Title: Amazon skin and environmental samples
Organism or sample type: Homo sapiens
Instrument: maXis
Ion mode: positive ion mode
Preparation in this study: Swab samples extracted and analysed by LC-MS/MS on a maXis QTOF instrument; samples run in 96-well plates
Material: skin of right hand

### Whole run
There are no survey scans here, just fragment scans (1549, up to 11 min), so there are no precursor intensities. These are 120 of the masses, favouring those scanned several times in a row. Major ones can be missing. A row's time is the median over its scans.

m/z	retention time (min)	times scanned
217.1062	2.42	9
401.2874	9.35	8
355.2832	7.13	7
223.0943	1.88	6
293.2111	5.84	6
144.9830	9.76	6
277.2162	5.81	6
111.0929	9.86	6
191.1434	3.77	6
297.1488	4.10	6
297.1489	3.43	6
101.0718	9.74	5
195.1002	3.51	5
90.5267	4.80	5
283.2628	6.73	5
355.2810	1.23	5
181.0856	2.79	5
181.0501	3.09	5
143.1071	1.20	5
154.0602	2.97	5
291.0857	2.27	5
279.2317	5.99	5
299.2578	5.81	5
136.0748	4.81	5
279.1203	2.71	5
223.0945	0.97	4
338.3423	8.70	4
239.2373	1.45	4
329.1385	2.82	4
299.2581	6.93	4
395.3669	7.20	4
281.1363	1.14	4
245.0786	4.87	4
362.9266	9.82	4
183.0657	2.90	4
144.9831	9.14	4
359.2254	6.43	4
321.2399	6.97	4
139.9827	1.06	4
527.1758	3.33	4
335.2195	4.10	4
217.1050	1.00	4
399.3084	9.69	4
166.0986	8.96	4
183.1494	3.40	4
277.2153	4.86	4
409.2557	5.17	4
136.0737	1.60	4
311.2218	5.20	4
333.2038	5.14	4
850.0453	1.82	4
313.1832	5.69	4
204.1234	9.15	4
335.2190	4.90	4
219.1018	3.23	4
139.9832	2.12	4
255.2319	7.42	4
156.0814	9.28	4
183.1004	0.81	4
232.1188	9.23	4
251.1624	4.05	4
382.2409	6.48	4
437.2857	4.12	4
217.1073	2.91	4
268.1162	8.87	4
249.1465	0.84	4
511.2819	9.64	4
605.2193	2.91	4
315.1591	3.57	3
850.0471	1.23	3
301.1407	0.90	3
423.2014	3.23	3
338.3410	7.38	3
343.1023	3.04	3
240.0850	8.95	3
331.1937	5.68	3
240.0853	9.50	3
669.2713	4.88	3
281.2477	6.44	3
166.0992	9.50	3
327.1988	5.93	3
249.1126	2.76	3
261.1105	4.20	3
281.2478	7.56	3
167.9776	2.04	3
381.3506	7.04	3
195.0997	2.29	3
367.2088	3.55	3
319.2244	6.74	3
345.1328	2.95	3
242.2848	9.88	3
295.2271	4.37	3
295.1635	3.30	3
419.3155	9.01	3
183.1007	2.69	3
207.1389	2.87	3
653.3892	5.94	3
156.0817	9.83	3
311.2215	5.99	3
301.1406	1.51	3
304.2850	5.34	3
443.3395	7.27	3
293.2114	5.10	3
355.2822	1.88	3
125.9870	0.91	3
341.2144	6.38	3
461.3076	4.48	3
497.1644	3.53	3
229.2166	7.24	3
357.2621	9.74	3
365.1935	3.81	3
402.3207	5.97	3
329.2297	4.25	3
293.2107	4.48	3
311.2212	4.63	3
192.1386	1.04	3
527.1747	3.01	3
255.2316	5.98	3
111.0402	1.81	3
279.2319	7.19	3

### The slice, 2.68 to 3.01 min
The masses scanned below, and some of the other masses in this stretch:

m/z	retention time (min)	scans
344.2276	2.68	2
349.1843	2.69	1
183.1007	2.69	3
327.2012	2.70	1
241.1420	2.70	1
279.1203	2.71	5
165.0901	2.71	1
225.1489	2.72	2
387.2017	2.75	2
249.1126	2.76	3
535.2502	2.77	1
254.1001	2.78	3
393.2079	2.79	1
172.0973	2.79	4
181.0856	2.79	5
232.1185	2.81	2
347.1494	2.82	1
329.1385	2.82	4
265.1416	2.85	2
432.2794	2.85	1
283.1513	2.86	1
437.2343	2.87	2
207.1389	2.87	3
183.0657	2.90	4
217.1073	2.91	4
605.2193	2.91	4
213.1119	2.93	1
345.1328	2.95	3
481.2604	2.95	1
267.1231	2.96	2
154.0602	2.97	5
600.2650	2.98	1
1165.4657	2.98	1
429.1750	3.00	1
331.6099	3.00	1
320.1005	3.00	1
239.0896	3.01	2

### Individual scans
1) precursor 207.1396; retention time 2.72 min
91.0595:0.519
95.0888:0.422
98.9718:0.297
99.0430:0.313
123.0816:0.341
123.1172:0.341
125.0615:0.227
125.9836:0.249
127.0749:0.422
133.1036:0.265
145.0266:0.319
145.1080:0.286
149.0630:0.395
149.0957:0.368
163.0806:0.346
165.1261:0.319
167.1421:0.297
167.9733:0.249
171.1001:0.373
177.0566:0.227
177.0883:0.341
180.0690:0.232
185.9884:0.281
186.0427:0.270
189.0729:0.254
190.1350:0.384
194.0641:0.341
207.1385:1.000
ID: Best ion formula, uncertain: C13H19O2+. A better scan would help confirm this. Some main peaks are unassigned, so the spectrum may be mixed.

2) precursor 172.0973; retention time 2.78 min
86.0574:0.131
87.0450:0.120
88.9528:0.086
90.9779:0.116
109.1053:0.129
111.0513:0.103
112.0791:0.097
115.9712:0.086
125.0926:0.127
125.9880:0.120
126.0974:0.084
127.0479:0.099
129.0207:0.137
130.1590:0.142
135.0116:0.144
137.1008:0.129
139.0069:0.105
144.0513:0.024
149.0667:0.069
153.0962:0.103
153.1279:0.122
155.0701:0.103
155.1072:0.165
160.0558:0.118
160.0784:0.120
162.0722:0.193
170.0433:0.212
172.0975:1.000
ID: Best ion formula, uncertain: C8H14NO3+. Some main peaks are unassigned, so the spectrum may be mixed.

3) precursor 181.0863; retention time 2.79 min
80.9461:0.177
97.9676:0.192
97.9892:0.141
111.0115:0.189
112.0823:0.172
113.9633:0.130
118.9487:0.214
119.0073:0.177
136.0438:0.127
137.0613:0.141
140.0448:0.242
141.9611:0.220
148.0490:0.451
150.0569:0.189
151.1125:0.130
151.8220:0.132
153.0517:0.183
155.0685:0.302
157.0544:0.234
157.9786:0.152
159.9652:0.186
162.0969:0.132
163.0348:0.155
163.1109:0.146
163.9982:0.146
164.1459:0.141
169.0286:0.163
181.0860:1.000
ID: Best ion formula, uncertain: C10H13O3+. Some main peaks are unassigned, so the spectrum may be mixed.

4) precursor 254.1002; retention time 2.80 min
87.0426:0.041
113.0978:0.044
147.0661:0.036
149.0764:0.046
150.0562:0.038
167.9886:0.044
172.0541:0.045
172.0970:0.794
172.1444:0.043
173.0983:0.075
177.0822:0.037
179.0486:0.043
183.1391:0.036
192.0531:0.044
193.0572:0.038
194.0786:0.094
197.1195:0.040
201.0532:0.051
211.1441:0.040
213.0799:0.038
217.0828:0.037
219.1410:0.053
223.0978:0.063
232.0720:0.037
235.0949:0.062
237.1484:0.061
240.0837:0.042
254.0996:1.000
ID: Best ion formula, uncertain: C10H17NNaO5+. Confidence 0.64. Likely class: Carboxylic acids and derivatives.
Ranked candidates for C10H17NO5 [M+Na]+:
- 2-[acetyl(2-acetyloxyethyl)amino]ethyl acetate, CC(=O)OCCN(CCOC(C)=O)C(C)=O (38%)
- something else (62%)
Peak assignments:
- 147.0661 = C6H11O4+
- 172.0970 = C8H14NO3+
- 194.0786 = C8H13NNaO3+
- 240.0837 = C9H15NNaO5+
- 254.0996 = precursor

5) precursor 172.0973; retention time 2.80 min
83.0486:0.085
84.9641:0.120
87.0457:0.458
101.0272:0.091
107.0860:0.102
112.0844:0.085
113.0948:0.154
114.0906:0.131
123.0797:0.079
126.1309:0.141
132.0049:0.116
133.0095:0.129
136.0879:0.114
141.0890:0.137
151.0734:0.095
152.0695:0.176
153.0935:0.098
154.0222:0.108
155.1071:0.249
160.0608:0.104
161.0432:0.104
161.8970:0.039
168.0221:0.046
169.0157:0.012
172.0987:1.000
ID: Low-mass fragments fit 107.0860 C8H11+. No formula scored well. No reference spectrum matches.

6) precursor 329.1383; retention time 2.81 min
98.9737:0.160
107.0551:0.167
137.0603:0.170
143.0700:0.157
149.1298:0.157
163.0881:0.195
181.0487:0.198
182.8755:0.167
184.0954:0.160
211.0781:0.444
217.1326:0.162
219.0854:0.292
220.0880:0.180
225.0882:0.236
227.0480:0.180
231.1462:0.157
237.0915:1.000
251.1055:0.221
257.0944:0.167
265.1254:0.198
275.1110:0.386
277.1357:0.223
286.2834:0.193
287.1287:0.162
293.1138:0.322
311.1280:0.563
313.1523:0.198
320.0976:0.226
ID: Likely formula C19H20O5 ([M+H]+, ion C19H21O5+). Some main peaks are unassigned, so the spectrum may be mixed.

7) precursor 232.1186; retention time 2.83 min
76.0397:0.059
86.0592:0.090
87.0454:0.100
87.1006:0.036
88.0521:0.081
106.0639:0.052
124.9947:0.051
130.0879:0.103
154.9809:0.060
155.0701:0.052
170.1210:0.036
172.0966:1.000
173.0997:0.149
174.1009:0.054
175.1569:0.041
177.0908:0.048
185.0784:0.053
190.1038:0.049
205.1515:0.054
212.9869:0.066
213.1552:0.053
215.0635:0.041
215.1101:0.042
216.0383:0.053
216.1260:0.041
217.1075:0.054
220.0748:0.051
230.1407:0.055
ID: Likely formula C10H17NO5 ([M+H]+, ion C10H18NO5+). Confidence 0.81.
Peak assignments:
- 76.0397 = C2H6NO2+
- 86.0592 = C4H8NO+
- 155.0701 = C8H11O3+
- 172.0966 = C8H14NO3+

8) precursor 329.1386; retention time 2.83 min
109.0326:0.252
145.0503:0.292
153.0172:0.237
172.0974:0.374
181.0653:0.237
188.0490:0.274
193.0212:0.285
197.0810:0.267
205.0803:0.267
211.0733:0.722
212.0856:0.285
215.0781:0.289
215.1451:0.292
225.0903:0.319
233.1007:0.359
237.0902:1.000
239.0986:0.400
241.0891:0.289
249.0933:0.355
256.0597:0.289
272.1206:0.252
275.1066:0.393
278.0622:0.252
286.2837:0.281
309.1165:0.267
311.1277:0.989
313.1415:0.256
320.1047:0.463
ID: Likely formula C19H20O5 ([M+H]+, ion C19H21O5+). Some main peaks are unassigned, so the spectrum may be mixed.

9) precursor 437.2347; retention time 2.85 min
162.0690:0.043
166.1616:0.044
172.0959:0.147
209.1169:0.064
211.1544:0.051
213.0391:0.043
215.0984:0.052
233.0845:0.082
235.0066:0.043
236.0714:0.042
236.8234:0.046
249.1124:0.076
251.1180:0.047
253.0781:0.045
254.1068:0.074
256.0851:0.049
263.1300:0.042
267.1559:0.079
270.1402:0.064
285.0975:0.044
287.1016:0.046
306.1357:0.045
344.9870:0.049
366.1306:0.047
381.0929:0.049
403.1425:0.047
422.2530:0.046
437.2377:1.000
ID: Best ion formula, uncertain: C18H38NaO10+. Another ion of the same compound would help confirm this.

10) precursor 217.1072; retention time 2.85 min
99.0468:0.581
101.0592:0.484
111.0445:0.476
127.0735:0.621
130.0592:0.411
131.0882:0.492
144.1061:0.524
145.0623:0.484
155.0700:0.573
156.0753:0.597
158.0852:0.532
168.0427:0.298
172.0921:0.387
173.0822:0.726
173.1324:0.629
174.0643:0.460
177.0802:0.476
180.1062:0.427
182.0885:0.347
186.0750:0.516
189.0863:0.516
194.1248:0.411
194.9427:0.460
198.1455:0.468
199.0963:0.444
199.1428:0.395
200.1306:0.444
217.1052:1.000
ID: Losses from the precursor: H2O to 199.0963. Low-mass fragments fit 111.0445 C6H7O2+. No formula scored well. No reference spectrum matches.

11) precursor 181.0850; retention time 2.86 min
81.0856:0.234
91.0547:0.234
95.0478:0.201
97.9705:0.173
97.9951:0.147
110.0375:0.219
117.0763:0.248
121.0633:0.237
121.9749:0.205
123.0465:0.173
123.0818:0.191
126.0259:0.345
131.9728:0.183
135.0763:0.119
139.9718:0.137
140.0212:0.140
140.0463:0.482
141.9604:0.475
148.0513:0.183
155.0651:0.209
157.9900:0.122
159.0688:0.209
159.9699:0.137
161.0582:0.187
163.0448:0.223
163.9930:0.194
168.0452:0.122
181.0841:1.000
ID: Losses from the precursor: C2H4O2 to 121.0633. Low-mass fragments fit 91.0547 C7H7+. Commonly read as 91.0547 (benzyl or tropylium), though other structures fit. No formula scored well. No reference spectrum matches.

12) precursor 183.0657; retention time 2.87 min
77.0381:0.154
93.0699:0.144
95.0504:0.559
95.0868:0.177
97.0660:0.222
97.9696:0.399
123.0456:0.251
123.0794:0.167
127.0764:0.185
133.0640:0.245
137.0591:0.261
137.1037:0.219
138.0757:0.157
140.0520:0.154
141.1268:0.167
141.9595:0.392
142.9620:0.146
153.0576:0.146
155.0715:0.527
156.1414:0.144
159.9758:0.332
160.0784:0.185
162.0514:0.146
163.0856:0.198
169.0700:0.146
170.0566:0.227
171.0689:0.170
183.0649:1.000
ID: Composition C9H11O4+; not identified further. A better scan would help confirm this.

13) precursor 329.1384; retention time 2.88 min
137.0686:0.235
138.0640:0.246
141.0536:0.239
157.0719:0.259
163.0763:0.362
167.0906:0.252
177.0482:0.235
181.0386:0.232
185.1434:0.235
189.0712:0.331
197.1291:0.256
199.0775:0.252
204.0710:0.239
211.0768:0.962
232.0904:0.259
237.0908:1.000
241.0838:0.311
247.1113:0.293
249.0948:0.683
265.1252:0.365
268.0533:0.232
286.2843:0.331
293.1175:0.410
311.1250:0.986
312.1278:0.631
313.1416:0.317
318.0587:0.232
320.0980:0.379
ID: Likely formula C19H20O5 ([M+H]+, ion C19H21O5+). Some main peaks are unassigned, so the spectrum may be mixed.

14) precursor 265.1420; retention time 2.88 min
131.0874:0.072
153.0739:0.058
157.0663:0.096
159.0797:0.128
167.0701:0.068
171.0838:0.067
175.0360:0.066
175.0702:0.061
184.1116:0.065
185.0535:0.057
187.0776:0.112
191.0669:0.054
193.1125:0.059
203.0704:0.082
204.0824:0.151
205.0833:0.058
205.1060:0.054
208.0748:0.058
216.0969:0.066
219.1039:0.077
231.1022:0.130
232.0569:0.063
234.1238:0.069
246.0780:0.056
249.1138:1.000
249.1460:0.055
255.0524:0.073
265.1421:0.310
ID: Composition C15H21O4+; not identified further. A better scan would help confirm this. Confidence 0.92.
Peak assignments:
- 159.0797 = C11H11O+
- 167.0701 = C9H11O3+
- 203.0704 = C12H11O3+
- 231.1022 = C14H15O3+
- 249.1138 = C14H17O4+
- 265.1421 = precursor

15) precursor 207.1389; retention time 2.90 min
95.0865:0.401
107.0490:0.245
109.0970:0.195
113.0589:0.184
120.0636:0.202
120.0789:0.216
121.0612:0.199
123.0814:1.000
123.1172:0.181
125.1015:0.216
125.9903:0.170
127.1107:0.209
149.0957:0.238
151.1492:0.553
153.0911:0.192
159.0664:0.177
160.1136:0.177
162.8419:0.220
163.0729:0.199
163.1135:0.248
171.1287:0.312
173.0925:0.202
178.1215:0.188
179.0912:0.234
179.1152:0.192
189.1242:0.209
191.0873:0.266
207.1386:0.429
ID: Low-mass fragments fit 151.1492 C11H19+, 123.1172 C9H15+, 123.0814 C8H11O+, 95.0865 C7H11+. Candidate ion formulas, none certain: C13H19O2+, score 0.34. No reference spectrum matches.

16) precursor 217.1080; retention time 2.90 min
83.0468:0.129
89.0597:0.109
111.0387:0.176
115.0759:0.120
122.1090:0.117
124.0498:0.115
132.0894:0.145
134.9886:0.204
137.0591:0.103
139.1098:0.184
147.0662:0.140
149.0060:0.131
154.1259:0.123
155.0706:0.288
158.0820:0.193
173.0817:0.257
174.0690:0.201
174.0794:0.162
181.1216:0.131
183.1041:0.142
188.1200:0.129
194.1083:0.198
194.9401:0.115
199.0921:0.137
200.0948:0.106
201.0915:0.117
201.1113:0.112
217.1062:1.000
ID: Best ion formula, uncertain: C10H17O5+. A better scan would help confirm this. Some main peaks are unassigned, so the spectrum may be mixed.

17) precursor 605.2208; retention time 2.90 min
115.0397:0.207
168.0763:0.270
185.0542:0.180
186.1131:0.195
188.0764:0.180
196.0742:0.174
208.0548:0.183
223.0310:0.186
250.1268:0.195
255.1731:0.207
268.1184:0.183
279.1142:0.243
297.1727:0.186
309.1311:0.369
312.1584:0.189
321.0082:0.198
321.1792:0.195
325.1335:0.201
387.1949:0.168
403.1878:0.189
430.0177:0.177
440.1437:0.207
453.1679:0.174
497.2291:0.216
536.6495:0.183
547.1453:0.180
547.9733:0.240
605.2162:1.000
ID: [M+Na]+ of C28H38O13; a weak lead is Lyoniresinol 9'-glucoside, COc1cc(C2c3c(cc(OC)c(O)c3OC)CC(CO)C2COC2OC(CO)C(O)C(O)C2O)cc(OC)c1O or something close to it. A better scan would help confirm this. Confidence 0.67.
Peak assignments:
- 115.0397 = C5H7O3+
- 196.0742 = C10H12O4+•
- 309.1311 = C14H22NaO6+
- 312.1584 = C16H24O6+•
- 440.1437 = C22H25NaO8+•
- 547.1453 = C24H28NaO13+
- 605.2162 = precursor

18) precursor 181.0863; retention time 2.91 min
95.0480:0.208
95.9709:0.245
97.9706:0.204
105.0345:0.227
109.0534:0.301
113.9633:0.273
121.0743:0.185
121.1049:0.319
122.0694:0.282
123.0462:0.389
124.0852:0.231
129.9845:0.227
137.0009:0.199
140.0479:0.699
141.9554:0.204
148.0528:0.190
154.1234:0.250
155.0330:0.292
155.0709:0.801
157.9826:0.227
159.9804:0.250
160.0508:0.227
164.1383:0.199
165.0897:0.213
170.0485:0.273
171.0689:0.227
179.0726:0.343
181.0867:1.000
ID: Likely formula C10H12O3 ([M+H]+, ion C10H13O3+).

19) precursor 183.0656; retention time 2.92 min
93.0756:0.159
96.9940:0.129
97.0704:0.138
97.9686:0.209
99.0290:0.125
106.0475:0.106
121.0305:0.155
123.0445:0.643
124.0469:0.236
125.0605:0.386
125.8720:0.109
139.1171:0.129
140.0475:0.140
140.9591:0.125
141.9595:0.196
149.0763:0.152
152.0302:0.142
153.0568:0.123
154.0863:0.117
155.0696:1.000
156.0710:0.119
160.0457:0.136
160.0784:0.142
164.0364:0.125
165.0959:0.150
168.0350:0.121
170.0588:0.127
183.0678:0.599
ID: Losses from the precursor: CO to 155.0696, C2H4O2 to 123.0445. Candidate ion formulas, none certain: C9H11O4+, score 0.52. Top candidate: [M+H]+ of C9H10O4. Under C9H11O4+: peaks explained: 155.0696 C8H11O3+, 125.0605 C7H9O2+, 123.0445 C7H7O2+. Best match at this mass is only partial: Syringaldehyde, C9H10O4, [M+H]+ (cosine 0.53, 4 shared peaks).

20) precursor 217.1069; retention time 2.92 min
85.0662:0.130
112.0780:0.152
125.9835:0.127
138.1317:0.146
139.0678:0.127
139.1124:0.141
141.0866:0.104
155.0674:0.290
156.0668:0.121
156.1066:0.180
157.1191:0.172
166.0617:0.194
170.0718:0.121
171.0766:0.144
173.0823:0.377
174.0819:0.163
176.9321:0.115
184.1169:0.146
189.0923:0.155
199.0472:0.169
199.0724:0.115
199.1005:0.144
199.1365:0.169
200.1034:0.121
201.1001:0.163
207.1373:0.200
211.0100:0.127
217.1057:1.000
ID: Best ion formula, uncertain: C10H17O5+. A better scan would help confirm this. Some main peaks are unassigned, so the spectrum may be mixed.

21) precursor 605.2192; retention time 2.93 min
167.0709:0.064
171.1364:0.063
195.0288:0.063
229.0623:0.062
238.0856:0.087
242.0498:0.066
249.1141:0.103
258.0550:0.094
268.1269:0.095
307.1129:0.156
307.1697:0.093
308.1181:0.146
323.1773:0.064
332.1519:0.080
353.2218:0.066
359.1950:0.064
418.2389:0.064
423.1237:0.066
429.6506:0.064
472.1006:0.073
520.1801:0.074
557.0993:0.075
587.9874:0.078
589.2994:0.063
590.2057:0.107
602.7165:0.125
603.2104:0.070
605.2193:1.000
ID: Best ion formula, uncertain: C28H38NaO13+. A better scan would help confirm this.

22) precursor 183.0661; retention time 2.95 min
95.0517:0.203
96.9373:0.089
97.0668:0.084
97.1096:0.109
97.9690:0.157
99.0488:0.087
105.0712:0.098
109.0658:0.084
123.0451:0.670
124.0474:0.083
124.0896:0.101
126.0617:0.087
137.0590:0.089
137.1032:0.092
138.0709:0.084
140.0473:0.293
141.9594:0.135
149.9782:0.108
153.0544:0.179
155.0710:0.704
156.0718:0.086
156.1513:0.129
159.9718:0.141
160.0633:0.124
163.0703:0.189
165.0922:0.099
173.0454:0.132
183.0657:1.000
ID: Composition C9H11O4+; not identified further.

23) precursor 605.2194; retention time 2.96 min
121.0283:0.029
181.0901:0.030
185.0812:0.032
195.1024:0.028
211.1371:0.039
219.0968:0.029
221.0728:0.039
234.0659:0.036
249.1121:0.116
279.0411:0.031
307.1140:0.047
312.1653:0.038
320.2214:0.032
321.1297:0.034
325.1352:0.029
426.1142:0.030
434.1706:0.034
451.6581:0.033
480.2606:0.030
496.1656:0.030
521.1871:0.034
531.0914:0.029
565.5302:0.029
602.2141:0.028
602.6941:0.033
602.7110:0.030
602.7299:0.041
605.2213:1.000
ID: Best ion formula, uncertain: C28H38NaO13+. A better scan would help confirm this.

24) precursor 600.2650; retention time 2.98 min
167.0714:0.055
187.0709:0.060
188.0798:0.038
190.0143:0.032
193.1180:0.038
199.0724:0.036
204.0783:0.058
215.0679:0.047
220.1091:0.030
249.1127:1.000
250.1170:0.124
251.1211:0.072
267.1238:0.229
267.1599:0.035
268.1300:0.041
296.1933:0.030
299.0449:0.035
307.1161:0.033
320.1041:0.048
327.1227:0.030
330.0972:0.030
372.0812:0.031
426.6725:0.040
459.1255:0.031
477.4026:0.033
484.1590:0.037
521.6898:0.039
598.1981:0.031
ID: Elutes with scan 17, and together they fit one molecule, C28H38O13, as [M+Na]+ there and [M+NH4]+ here. [M+NH4]+ of C28H38O13; a weak lead is Lyoniresinol 9'-glucoside, COc1cc(C2c3c(cc(OC)c(O)c3OC)CC(CO)C2COC2OC(CO)C(O)C(O)C2O)cc(OC)c1O or something close to it. Confidence 0.53. Likely class: Lignan glycosides.
Peak assignments:
- 249.1127 = C14H17O4+
- 267.1238 = C14H19O5+

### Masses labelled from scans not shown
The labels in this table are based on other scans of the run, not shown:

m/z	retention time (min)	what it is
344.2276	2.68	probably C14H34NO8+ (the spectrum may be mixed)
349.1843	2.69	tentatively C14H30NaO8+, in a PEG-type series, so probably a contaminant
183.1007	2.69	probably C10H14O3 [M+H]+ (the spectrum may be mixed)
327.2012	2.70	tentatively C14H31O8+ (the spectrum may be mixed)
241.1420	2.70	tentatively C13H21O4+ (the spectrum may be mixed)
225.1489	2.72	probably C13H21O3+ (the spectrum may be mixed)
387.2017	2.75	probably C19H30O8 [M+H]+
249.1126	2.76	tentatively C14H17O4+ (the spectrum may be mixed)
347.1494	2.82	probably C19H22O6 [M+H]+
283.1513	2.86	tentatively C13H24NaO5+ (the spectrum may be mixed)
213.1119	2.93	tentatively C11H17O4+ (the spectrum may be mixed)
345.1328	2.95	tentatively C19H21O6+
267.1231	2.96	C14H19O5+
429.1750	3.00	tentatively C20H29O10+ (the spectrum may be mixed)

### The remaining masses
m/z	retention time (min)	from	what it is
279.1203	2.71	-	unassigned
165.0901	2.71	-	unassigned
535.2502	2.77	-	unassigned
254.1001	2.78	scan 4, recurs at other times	tentatively C10H17NNaO5+ (perhaps background, or a peak's tail)
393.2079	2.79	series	probably a PEG-type polymer or detergent, in a series with steps of C2H4O
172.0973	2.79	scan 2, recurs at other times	tentatively C8H14NO3+ (the spectrum may be mixed) (perhaps background, or a peak's tail)
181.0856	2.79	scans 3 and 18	probably C10H12O3 [M+H]+
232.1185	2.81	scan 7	probably C10H17NO5 [M+H]+
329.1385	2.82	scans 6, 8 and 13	probably C19H20O5 [M+H]+ (the spectrum may be mixed)
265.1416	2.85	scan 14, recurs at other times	probably C15H21O4+ (perhaps background, or a peak's tail)
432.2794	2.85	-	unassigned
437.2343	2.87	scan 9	tentatively C18H38NaO10+, in a PEG-type series, so probably a contaminant
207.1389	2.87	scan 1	tentatively C13H19O2+ (the spectrum may be mixed)
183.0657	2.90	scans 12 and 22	probably C9H11O4+
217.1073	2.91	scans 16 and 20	tentatively C10H17O5+ (the spectrum may be mixed)
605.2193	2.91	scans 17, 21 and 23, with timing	probably [M+Na]+ of the molecule that gives 600.2650 (tentatively Lyoniresinol 9'-glucoside or an isomer)
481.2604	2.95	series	probably a PEG-type polymer or detergent, in a series with steps of C2H4O
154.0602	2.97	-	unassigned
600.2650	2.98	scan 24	tentatively Lyoniresinol 9'-glucoside or an isomer, C28H38O13 [M+NH4]+
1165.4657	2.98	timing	probably [2M+H]+ of the molecule that gives 600.2650 (tentatively Lyoniresinol 9'-glucoside or an isomer)
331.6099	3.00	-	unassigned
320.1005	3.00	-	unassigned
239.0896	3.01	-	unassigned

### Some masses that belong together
- At 2.98 min, 3 masses probably come from one molecule, tentatively Lyoniresinol 9'-glucoside or an isomer (C28H38O13): 600.2650 [M+NH4]+, 605.2193 [M+Na]+ and 1165.4657 [2M+H]+.